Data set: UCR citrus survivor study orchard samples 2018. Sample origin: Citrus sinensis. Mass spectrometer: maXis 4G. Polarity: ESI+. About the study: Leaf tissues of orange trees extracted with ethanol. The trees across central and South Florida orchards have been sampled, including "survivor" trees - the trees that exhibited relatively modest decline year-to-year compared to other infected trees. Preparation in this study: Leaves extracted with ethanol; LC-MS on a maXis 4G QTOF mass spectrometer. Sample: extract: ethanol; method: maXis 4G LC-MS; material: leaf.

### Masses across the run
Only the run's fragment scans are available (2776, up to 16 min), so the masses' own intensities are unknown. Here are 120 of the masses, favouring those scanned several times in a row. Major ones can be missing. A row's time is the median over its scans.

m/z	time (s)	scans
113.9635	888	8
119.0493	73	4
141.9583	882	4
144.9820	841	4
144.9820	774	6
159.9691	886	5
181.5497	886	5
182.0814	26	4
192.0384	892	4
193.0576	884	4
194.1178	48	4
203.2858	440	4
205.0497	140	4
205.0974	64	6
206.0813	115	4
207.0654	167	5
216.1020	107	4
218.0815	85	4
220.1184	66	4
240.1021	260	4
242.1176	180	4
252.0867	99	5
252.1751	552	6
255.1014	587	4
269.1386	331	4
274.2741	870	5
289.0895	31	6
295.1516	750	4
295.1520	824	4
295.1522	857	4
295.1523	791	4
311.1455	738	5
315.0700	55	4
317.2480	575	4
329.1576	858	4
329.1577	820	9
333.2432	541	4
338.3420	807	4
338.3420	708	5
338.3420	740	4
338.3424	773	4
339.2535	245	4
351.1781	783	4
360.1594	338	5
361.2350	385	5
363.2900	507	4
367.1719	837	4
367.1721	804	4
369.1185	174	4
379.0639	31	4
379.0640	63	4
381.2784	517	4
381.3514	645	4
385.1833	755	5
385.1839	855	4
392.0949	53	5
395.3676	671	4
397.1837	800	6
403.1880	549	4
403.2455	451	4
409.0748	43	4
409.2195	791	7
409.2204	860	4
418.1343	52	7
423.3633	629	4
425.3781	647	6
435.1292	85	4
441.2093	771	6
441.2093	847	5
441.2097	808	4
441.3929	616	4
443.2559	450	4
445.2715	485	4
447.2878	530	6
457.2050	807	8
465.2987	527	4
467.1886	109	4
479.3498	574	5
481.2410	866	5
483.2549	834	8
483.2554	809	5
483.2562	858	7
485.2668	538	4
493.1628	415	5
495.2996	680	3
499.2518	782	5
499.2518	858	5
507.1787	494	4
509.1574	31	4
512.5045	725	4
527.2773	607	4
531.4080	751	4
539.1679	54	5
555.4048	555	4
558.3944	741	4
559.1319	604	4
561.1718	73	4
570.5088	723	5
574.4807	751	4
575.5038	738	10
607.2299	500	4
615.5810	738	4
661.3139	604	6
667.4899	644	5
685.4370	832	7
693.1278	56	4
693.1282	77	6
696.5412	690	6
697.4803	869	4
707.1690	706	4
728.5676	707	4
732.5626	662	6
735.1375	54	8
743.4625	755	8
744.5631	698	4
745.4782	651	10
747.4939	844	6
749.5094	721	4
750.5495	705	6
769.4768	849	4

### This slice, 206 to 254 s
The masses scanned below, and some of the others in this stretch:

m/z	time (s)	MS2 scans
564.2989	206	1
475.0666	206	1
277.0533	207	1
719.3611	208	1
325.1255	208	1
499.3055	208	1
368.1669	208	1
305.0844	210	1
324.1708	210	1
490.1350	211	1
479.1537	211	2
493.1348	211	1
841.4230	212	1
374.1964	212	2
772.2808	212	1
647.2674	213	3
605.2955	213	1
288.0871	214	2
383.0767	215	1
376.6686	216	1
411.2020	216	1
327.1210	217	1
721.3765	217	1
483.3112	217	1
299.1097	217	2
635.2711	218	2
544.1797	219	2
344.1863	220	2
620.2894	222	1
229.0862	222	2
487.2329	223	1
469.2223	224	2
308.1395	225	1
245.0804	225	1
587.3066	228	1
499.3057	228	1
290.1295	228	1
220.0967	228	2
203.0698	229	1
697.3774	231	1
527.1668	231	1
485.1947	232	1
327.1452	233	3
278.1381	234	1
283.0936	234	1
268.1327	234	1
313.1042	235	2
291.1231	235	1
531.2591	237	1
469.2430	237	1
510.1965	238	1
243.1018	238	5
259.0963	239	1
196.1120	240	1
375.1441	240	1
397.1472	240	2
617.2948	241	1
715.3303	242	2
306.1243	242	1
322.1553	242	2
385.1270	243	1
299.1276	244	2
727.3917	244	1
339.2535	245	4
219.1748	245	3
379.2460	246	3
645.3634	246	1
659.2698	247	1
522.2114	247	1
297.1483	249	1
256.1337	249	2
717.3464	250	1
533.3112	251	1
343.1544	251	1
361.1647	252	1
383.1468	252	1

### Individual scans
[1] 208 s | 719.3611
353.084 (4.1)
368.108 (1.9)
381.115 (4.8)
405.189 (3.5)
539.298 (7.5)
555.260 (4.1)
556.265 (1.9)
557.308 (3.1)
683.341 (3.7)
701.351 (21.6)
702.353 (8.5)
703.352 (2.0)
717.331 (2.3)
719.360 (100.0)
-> Best ion formula, uncertain: C36H56NaO13+. This scan alone may not settle the call. Estimated probability 0.87.
Peak assignments: 353.084: C14H18NaO9+ | 381.115: C16H22NaO9+ | 539.298: C30H44NaO7+ loss of C6H12O6 | 557.308: C30H46NaO8+ loss of C6H10O5 | 701.351: C36H54NaO12+ loss of H2O | 719.360: precursor

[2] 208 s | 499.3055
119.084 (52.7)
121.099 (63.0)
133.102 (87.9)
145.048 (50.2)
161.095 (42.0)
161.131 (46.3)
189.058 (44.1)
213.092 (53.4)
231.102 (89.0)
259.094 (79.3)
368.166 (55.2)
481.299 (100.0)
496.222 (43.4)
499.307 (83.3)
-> Best ion formula, uncertain: C30H43O6+. This scan alone may not settle the call.

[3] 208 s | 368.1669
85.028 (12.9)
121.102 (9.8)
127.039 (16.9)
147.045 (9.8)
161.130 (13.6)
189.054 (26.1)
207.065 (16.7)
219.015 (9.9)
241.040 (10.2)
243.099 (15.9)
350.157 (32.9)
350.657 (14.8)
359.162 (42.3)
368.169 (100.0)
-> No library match. Formula: undetermined. Precursor loses H2O to 350.157. Fragments with one fitting formula: 85.028 C4H5O2+.

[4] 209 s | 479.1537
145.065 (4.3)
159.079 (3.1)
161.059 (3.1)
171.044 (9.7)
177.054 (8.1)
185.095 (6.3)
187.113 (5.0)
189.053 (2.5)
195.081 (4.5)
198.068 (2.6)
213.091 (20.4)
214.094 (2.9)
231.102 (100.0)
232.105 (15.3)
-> Ion formula C23H27O11+; adduct and structure open. Estimated probability 0.94.
Peak assignments: 145.065: C10H9O+ | 171.044: C11H7O2+ | 177.054: C10H9O3+ | 195.081: C14H11O+ | 213.091: C14H13O2+ | 231.102: C14H15O3+

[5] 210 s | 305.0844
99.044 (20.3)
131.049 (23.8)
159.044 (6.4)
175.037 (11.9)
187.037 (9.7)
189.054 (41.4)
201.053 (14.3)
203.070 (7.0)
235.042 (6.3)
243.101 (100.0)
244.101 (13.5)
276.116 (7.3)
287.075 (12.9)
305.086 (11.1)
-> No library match. Formula candidates: C16H17O4S+, score 0.49.

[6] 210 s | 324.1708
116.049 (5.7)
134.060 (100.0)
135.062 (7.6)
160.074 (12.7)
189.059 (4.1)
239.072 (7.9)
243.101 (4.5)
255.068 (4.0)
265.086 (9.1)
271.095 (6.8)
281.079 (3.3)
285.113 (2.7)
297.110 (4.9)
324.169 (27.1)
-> Ion C19H22N3O2+, likely [M+H]+ of C19H21N3O2; structure open. Estimated probability 0.94.
Peak assignments: 116.049: C8H6N+ | 134.060: C8H8NO+ loss of C11H14N2O | 324.169: precursor
Chance of each structure for C19H21N3O2 [M+H]+: CNc1ccccc1C(=O)N1CC2CC(C1)c1cccc(=O)n1C2 (in silico) (14%) | none of these (86%)

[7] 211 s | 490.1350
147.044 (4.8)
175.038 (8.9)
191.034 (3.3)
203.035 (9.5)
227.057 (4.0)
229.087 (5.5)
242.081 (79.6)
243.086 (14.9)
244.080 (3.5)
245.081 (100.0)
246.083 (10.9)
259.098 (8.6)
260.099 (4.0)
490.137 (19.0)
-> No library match. Formula: undetermined.

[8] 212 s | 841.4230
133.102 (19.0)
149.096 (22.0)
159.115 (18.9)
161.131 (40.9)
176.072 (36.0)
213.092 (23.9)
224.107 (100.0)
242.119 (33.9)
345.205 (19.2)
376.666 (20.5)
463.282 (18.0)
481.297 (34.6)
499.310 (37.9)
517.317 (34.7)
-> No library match. Formula: undetermined. Precursor loses C12H20O10 to 517.317. Fragments with one fitting formula: 149.096 C10H13O+, 133.102 C10H13+.

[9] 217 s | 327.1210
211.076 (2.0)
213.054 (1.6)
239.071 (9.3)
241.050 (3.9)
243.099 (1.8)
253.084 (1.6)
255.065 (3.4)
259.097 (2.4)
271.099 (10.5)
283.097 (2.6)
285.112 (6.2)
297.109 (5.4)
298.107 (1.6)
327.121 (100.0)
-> Reads as metal adduct ion. Estimated probability 0.62.

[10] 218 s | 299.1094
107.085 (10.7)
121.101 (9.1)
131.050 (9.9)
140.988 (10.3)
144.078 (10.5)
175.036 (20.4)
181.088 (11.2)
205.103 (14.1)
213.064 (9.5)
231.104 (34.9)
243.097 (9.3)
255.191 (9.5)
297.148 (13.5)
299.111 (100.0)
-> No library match. Formula: undetermined. Fragments with one fitting formula: 121.101 C9H13+, 107.085 C8H11+.

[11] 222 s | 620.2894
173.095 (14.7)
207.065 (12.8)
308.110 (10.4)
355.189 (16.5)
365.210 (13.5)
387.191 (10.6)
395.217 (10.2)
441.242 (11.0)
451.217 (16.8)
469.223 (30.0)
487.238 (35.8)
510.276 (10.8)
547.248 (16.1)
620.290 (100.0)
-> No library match. Formula: undetermined.

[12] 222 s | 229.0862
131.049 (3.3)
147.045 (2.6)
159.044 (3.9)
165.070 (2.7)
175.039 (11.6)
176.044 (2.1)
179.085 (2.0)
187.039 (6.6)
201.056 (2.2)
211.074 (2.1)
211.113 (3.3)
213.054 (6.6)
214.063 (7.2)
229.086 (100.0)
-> Ion formula C14H13O3+; adduct and structure open. Estimated probability 1.00.
Peak assignments: 131.049: C9H7O+ loss of C5H6O2 | 159.044: C10H7O2+ loss of C4H6O | 165.070: C13H9+ loss of CH2O2 + H2O | 175.039: C10H7O3+ loss of C4H6 | 187.039: C11H7O3+ loss of C3H6 | 211.074: C14H11O2+ loss of H2O | 213.054: C13H9O3+ loss of CH4 | 214.063: C13H10O3+• | 229.086: precursor

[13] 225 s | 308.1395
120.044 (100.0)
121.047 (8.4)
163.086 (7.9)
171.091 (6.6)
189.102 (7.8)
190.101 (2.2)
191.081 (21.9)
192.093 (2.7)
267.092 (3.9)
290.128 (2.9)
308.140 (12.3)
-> Ion C18H18N3O2+, likely [M+H]+ of C18H17N3O2; structure open. Estimated probability 0.88.
Peak assignments: 120.044: C7H6NO+ loss of C11H12N2O | 163.086: C9H11N2O+ loss of C9H7NO | 171.091: C11H11N2+ loss of C7H7NO2 | 189.102: C11H13N2O+ loss of C7H5NO | 191.081: C10H11N2O2+ loss of C8H7N | 308.140: precursor

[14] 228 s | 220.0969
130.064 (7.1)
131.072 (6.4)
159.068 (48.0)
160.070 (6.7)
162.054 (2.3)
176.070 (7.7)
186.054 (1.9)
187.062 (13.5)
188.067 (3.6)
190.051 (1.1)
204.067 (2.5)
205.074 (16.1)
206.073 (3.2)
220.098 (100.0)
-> Ion formula C12H14NO3+; adduct and structure open. Estimated probability 1.00.
Peak assignments: 130.064: C9H8N+ loss of C3H6O3 | 131.072: C9H9N+• | 159.068: C10H9NO+• | 162.054: C9H8NO2+ loss of C3H6O | 176.070: C10H10NO2+ loss of C2H4O | 187.062: C11H9NO2+• | 205.074: C11H11NO3+• | 220.098: precursor

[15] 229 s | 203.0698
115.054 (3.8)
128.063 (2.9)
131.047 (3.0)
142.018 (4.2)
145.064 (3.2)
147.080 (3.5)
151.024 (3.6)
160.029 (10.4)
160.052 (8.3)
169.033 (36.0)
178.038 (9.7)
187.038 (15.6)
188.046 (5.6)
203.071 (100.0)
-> Ion C12H11O3+, likely [M+H]+ of C12H10O3; structure open.

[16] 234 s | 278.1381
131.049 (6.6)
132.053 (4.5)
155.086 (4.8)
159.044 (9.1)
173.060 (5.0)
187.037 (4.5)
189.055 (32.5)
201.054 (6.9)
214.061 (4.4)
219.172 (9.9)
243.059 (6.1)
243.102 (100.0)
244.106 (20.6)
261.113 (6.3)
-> Ion C15H20NO4+, likely [M+NH4]+ of C15H16O4; structure open. Estimated probability 0.95.
Peak assignments: 131.049: C9H7O+ loss of C6H13NO3 | 155.086: C12H11+ loss of C3H9NO4 | 159.044: C10H7O2+ loss of C5H13NO2 | 173.060: C11H9O2+ loss of C4H11NO2 | 189.055: C11H9O3+ loss of C4H11NO | 201.054: C12H9O3+ | 243.102: C15H15O3+ loss of H2O + NH3 | 261.113: C15H17O4+ loss of NH3

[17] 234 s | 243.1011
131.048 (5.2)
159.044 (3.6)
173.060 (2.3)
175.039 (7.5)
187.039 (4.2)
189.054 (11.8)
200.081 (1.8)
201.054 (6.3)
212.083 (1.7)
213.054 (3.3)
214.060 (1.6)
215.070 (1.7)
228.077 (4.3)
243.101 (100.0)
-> Ion formula C15H15O3+; adduct and structure open. Estimated probability 1.00.
Peak assignments: 131.048: C9H7O+ loss of C6H8O2 | 159.044: C10H7O2+ loss of C5H8O | 173.060: C11H9O2+ loss of C4H6O | 175.039: C10H7O3+ loss of C5H8 | 187.039: C11H7O3+ loss of C4H8 | 189.054: C11H9O3+ loss of C4H6 | 201.054: C12H9O3+ loss of C3H6 | 212.083: C14H12O2+• | 213.054: C13H9O3+ loss of C2H6 | 215.070: C13H11O3+ loss of C2H4 | 228.077: C14H12O3+• | 243.101: precursor

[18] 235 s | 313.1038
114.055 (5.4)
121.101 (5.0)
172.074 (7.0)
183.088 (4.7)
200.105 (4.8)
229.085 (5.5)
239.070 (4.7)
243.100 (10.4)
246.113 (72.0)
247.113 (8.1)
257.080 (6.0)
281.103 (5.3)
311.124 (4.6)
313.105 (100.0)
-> Ion formula C16H18NaO5+; adduct and structure open. Another ion of the same compound would help confirm this.

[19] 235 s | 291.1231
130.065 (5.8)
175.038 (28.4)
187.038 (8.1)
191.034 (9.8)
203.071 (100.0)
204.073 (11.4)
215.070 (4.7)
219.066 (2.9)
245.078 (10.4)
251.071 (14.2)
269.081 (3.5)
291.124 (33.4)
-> Ion C16H19O5+, likely [M+H]+ of C16H18O5; structure open. Estimated probability 0.99.
Peak assignments: 175.038: C10H7O3+ loss of C6H12O2 | 187.038: C11H7O3+ loss of C5H12O2 | 191.034: C10H7O4+ loss of C6H12O | 203.071: C12H11O3+ loss of C4H8O2 | 215.070: C13H11O3+ loss of C3H8O2 | 291.124: precursor
Chance of each structure for C16H18O5 [M+H]+: CCOC1c2c(ccc3ccc(=O)oc23)OC(C)(C)C1O (46%) | none of these (54%)

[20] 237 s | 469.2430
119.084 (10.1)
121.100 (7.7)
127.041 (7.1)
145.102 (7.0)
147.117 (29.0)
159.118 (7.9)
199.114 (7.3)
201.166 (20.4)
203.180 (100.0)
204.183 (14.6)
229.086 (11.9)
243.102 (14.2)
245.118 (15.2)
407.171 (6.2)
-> Best ion formula, uncertain: C24H37O9+. Estimated probability 0.88.
Peak assignments: 121.100: C9H13+ | 145.102: C11H13+ | 147.117: C11H15+ | 203.180: C15H23+ | 229.086: C14H13O3+ | 243.102: C15H15O3+ | 407.171: C21H27O8+

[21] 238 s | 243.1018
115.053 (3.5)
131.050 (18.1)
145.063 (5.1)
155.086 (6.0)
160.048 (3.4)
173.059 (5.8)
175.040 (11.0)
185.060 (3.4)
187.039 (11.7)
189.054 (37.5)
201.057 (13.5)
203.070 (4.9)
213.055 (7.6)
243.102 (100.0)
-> Ion formula C15H15O3+; adduct and structure open. Estimated probability 1.00. Class: Coumarins and derivatives.
Peak assignments: 131.050: C9H7O+ loss of C6H8O2 | 155.086: C12H11+ loss of C3H4O3 | 173.059: C11H9O2+ loss of C4H6O | 185.060: C12H9O2+ loss of C3H6O | 187.039: C11H7O3+ loss of C4H8 | 189.054: C11H9O3+ loss of C4H6 | 203.070: C12H11O3+ loss of C3H4 | 213.055: C13H9O3+ loss of C2H6 | 243.102: precursor

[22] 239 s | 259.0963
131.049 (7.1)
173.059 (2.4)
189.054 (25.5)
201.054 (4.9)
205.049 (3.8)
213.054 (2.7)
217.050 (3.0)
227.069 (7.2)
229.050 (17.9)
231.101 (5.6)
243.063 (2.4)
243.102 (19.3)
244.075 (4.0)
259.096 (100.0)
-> Ion formula C15H15O4+; adduct and structure open. Estimated probability 1.00.
Peak assignments: 131.049: C9H7O+ loss of C6H8O3 | 173.059: C11H9O2+ loss of C4H6O2 | 189.054: C11H9O3+ loss of C4H6O | 201.054: C12H9O3+ loss of C3H6O | 205.049: C11H9O4+ loss of C4H6 | 213.054: C13H9O3+ loss of C2H6O | 217.050: C12H9O4+ loss of C3H6 | 227.069: C14H11O3+ loss of CH4O | 229.050: C13H9O4+ loss of C2H6 | 231.101: C14H15O3+ loss of CO | 259.096: precursor

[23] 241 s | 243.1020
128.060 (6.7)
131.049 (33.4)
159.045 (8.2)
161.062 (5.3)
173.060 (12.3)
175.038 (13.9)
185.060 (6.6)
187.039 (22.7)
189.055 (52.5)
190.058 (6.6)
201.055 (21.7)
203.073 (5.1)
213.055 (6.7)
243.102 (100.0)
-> Ion formula C15H15O3+; adduct and structure open. Estimated probability 1.00.
Peak assignments: 131.049: C9H7O+ loss of C6H8O2 | 173.060: C11H9O2+ loss of C4H6O | 175.038: C10H7O3+ loss of C5H8 | 185.060: C12H9O2+ loss of C3H6O | 187.039: C11H7O3+ loss of C4H8 | 189.055: C11H9O3+ loss of C4H6 | 201.055: C12H9O3+ loss of C3H6 | 213.055: C13H9O3+ loss of C2H6 | 243.102: precursor

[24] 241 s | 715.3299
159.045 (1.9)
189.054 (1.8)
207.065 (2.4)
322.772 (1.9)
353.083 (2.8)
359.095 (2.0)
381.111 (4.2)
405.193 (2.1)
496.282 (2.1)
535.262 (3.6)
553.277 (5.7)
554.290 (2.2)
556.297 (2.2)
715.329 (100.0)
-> Best ion formula, uncertain: C36H52NaO13+. Another ion of the same compound would help confirm this. Estimated probability 0.83.
Peak assignments: 189.054: C11H9O3+ | 207.065: C11H11O4+ | 353.083: C14H18NaO9+ | 381.111: C25H17O4+ | 496.282: C30H40O6+• | 553.277: C30H42NaO8+ loss of C6H10O5 | 556.297: C30H45NaO8+• | 715.329: precursor

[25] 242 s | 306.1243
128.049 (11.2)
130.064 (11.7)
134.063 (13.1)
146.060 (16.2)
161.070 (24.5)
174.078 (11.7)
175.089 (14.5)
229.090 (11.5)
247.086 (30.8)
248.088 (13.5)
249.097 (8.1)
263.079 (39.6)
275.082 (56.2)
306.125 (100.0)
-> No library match. Formula: undetermined. Precursor loses CH5N to 275.082. Fragments with one fitting formula: 130.064 C9H8N+, 128.049 C9H6N+. Commonly read as 130.064 (indole methylene), though other structures fit.

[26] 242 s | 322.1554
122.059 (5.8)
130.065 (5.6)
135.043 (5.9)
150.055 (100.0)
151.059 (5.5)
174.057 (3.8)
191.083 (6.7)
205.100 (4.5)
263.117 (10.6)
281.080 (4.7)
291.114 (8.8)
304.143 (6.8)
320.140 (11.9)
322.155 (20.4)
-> Ion C19H20N3O2+, likely [M+H]+ of C19H19N3O2; structure open. Estimated probability 0.95.
Peak assignments: 122.059: C7H8NO+ | 130.065: C9H8N+ loss of C10H12N2O2 | 135.043: C8H7O2+ loss of C11H13N3 | 150.055: C8H8NO2+ loss of C11H12N2 | 263.117: C17H15N2O+ loss of C2H5NO | 304.143: C19H18N3O+ loss of H2O | 322.155: precursor

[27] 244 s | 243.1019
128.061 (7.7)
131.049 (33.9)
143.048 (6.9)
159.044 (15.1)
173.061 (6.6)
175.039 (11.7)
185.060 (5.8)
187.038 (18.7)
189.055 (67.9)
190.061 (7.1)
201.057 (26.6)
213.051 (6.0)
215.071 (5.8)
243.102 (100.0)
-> Ion formula C15H15O3+; adduct and structure open. Estimated probability 1.00.
Peak assignments: 131.049: C9H7O+ loss of C6H8O2 | 143.048: C10H7O+ loss of C5H8O2 | 159.044: C10H7O2+ loss of C5H8O | 175.039: C10H7O3+ loss of C5H8 | 187.038: C11H7O3+ loss of C4H8 | 189.055: C11H9O3+ loss of C4H6 | 243.102: precursor

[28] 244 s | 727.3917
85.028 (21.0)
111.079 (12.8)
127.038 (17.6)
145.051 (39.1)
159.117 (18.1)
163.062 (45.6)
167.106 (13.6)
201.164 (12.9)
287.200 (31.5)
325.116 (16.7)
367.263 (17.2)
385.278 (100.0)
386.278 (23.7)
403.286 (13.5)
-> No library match. Formula: undetermined. Precursor loses C12H20O10 to 403.286. Fragments with one fitting formula: 159.117 C12H15+, 85.028 C4H5O2+.

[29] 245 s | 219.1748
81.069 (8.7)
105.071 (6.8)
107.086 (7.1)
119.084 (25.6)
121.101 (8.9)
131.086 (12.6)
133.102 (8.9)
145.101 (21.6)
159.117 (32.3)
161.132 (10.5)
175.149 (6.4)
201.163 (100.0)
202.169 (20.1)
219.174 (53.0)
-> Ion formula C15H23O+; adduct and structure open. Estimated probability 1.00.
Peak assignments: 81.069: C6H9+ loss of C9H14O | 105.071: C8H9+ loss of C7H14O | 107.086: C8H11+ loss of C7H12O | 119.084: C9H11+ loss of C6H12O | 121.101: C9H13+ loss of C6H10O | 131.086: C10H11+ loss of C5H12O | 133.102: C10H13+ loss of C5H10O | 145.101: C11H13+ loss of C4H10O | 159.117: C12H15+ loss of C3H8O | 161.132: C12H17+ loss of C3H6O | 175.149: C13H19+ loss of C2H4O | 201.163: C15H21+ loss of H2O | 219.174: precursor

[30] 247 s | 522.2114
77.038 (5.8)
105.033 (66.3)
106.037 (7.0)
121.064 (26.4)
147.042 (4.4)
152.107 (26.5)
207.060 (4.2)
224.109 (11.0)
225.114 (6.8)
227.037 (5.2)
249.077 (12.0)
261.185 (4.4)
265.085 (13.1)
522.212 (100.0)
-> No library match. Formula candidates: C21H36N3O10S+, score 0.09. Fragments with one fitting formula: 77.038 C6H5+.

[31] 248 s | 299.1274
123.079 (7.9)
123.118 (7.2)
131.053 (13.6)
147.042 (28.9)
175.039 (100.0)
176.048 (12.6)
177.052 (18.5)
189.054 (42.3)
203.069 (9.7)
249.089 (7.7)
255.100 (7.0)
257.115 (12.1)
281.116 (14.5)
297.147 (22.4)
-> Ion C18H19O4+, likely [M+H]+ of C18H18O4; structure open. Estimated probability 0.72.
Peak assignments: 175.039: C10H7O3+ loss of C8H12O | 189.054: C11H9O3+ loss of C7H10O | 203.069: C12H11O3+ loss of C6H8O | 255.100: C16H15O3+ loss of C2H4O | 281.116: C18H17O3+ loss of H2O

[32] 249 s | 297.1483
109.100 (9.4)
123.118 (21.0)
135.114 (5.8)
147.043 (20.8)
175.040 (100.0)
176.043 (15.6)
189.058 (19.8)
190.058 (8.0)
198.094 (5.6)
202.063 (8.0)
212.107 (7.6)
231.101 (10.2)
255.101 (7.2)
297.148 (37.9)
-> Best ion formula, uncertain: C19H21O3+.

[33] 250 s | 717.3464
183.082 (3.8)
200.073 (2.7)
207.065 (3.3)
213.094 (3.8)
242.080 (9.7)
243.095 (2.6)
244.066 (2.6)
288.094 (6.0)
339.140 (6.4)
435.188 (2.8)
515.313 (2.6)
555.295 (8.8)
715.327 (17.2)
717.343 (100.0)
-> Best ion formula, uncertain: C36H54NaO13+. Another ion of the same compound would help confirm this.

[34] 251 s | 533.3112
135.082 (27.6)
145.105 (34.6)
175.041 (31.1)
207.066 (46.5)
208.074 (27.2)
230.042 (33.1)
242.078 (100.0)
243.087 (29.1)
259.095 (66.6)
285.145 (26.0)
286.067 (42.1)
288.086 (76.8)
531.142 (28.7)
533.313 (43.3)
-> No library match. Formula: undetermined.

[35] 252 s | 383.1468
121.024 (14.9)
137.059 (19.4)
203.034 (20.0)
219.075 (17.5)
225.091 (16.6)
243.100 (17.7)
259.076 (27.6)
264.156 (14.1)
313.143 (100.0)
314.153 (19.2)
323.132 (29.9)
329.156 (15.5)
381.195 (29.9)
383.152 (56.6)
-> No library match. Formula: undetermined.

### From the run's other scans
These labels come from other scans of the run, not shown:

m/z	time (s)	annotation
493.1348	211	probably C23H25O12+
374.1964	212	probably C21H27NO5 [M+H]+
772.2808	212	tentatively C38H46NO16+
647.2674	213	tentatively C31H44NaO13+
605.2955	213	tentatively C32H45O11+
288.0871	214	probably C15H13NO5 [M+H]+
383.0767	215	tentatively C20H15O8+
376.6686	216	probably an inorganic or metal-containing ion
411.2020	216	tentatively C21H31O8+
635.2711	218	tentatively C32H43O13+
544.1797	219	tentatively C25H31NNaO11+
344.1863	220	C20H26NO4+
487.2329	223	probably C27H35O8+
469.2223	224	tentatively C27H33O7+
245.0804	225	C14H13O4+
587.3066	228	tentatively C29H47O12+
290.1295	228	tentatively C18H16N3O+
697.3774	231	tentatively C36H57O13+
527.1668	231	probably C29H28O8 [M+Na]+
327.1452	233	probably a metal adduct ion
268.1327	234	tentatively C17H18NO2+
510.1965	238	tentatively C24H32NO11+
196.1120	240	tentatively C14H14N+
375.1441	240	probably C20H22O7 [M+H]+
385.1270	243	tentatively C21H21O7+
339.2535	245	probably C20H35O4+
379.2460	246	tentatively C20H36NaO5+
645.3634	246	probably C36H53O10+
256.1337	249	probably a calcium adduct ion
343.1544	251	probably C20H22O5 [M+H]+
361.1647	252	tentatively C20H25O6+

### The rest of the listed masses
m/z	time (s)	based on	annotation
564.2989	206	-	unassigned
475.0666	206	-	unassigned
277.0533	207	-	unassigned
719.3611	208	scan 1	tentatively C36H56NaO13+
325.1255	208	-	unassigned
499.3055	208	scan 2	tentatively C30H43O6+
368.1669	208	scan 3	unassigned
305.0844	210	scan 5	unassigned
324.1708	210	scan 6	probably C19H21N3O2 [M+H]+
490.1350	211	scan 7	unassigned
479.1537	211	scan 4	C23H27O11+
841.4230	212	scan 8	unassigned
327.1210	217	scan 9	probably a metal adduct ion
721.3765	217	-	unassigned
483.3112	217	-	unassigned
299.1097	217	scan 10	unassigned
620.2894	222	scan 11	unassigned
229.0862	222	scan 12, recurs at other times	C14H13O3+ (perhaps background, or a peak's tail)
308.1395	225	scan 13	probably C18H17N3O2 [M+H]+
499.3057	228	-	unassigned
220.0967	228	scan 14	C12H14NO3+
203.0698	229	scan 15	probably C12H10O3 [M+H]+
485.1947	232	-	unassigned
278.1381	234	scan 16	probably C15H16O4 [M+NH4]+
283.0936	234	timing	probably [M+Na]+ of the molecule that gives 278.1381 (C15H16O4)
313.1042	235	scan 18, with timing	probably [M+Na]+ of the molecule that gives 291.1231 (C16H18O5)
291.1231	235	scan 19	probably C16H18O5 [M+H]+
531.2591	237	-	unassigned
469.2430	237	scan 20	tentatively C24H37O9+
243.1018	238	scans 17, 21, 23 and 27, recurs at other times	C15H15O3+ (perhaps background, or a peak's tail)
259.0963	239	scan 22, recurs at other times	C15H15O4+ (perhaps background, or a peak's tail)
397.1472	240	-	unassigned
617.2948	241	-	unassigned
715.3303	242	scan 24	tentatively C36H52NaO13+
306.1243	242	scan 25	unassigned
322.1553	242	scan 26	probably C19H19N3O2 [M+H]+
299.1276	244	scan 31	probably C18H18O4 [M+H]+
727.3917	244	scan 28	unassigned
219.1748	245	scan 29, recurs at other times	C15H23O+ (perhaps background, or a peak's tail)
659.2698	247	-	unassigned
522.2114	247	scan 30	unassigned
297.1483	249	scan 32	tentatively C19H21O3+
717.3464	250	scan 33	tentatively C36H54NaO13+
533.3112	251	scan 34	unassigned
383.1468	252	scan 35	unassigned

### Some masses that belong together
- At 234 s, 2 masses probably come from one molecule, C15H16O4: 278.1381 [M+NH4]+ and 283.0936 [M+Na]+.
- At 235 s, 2 masses probably come from one molecule, C16H18O5: 291.1231 [M+H]+ and 313.1042 [M+Na]+.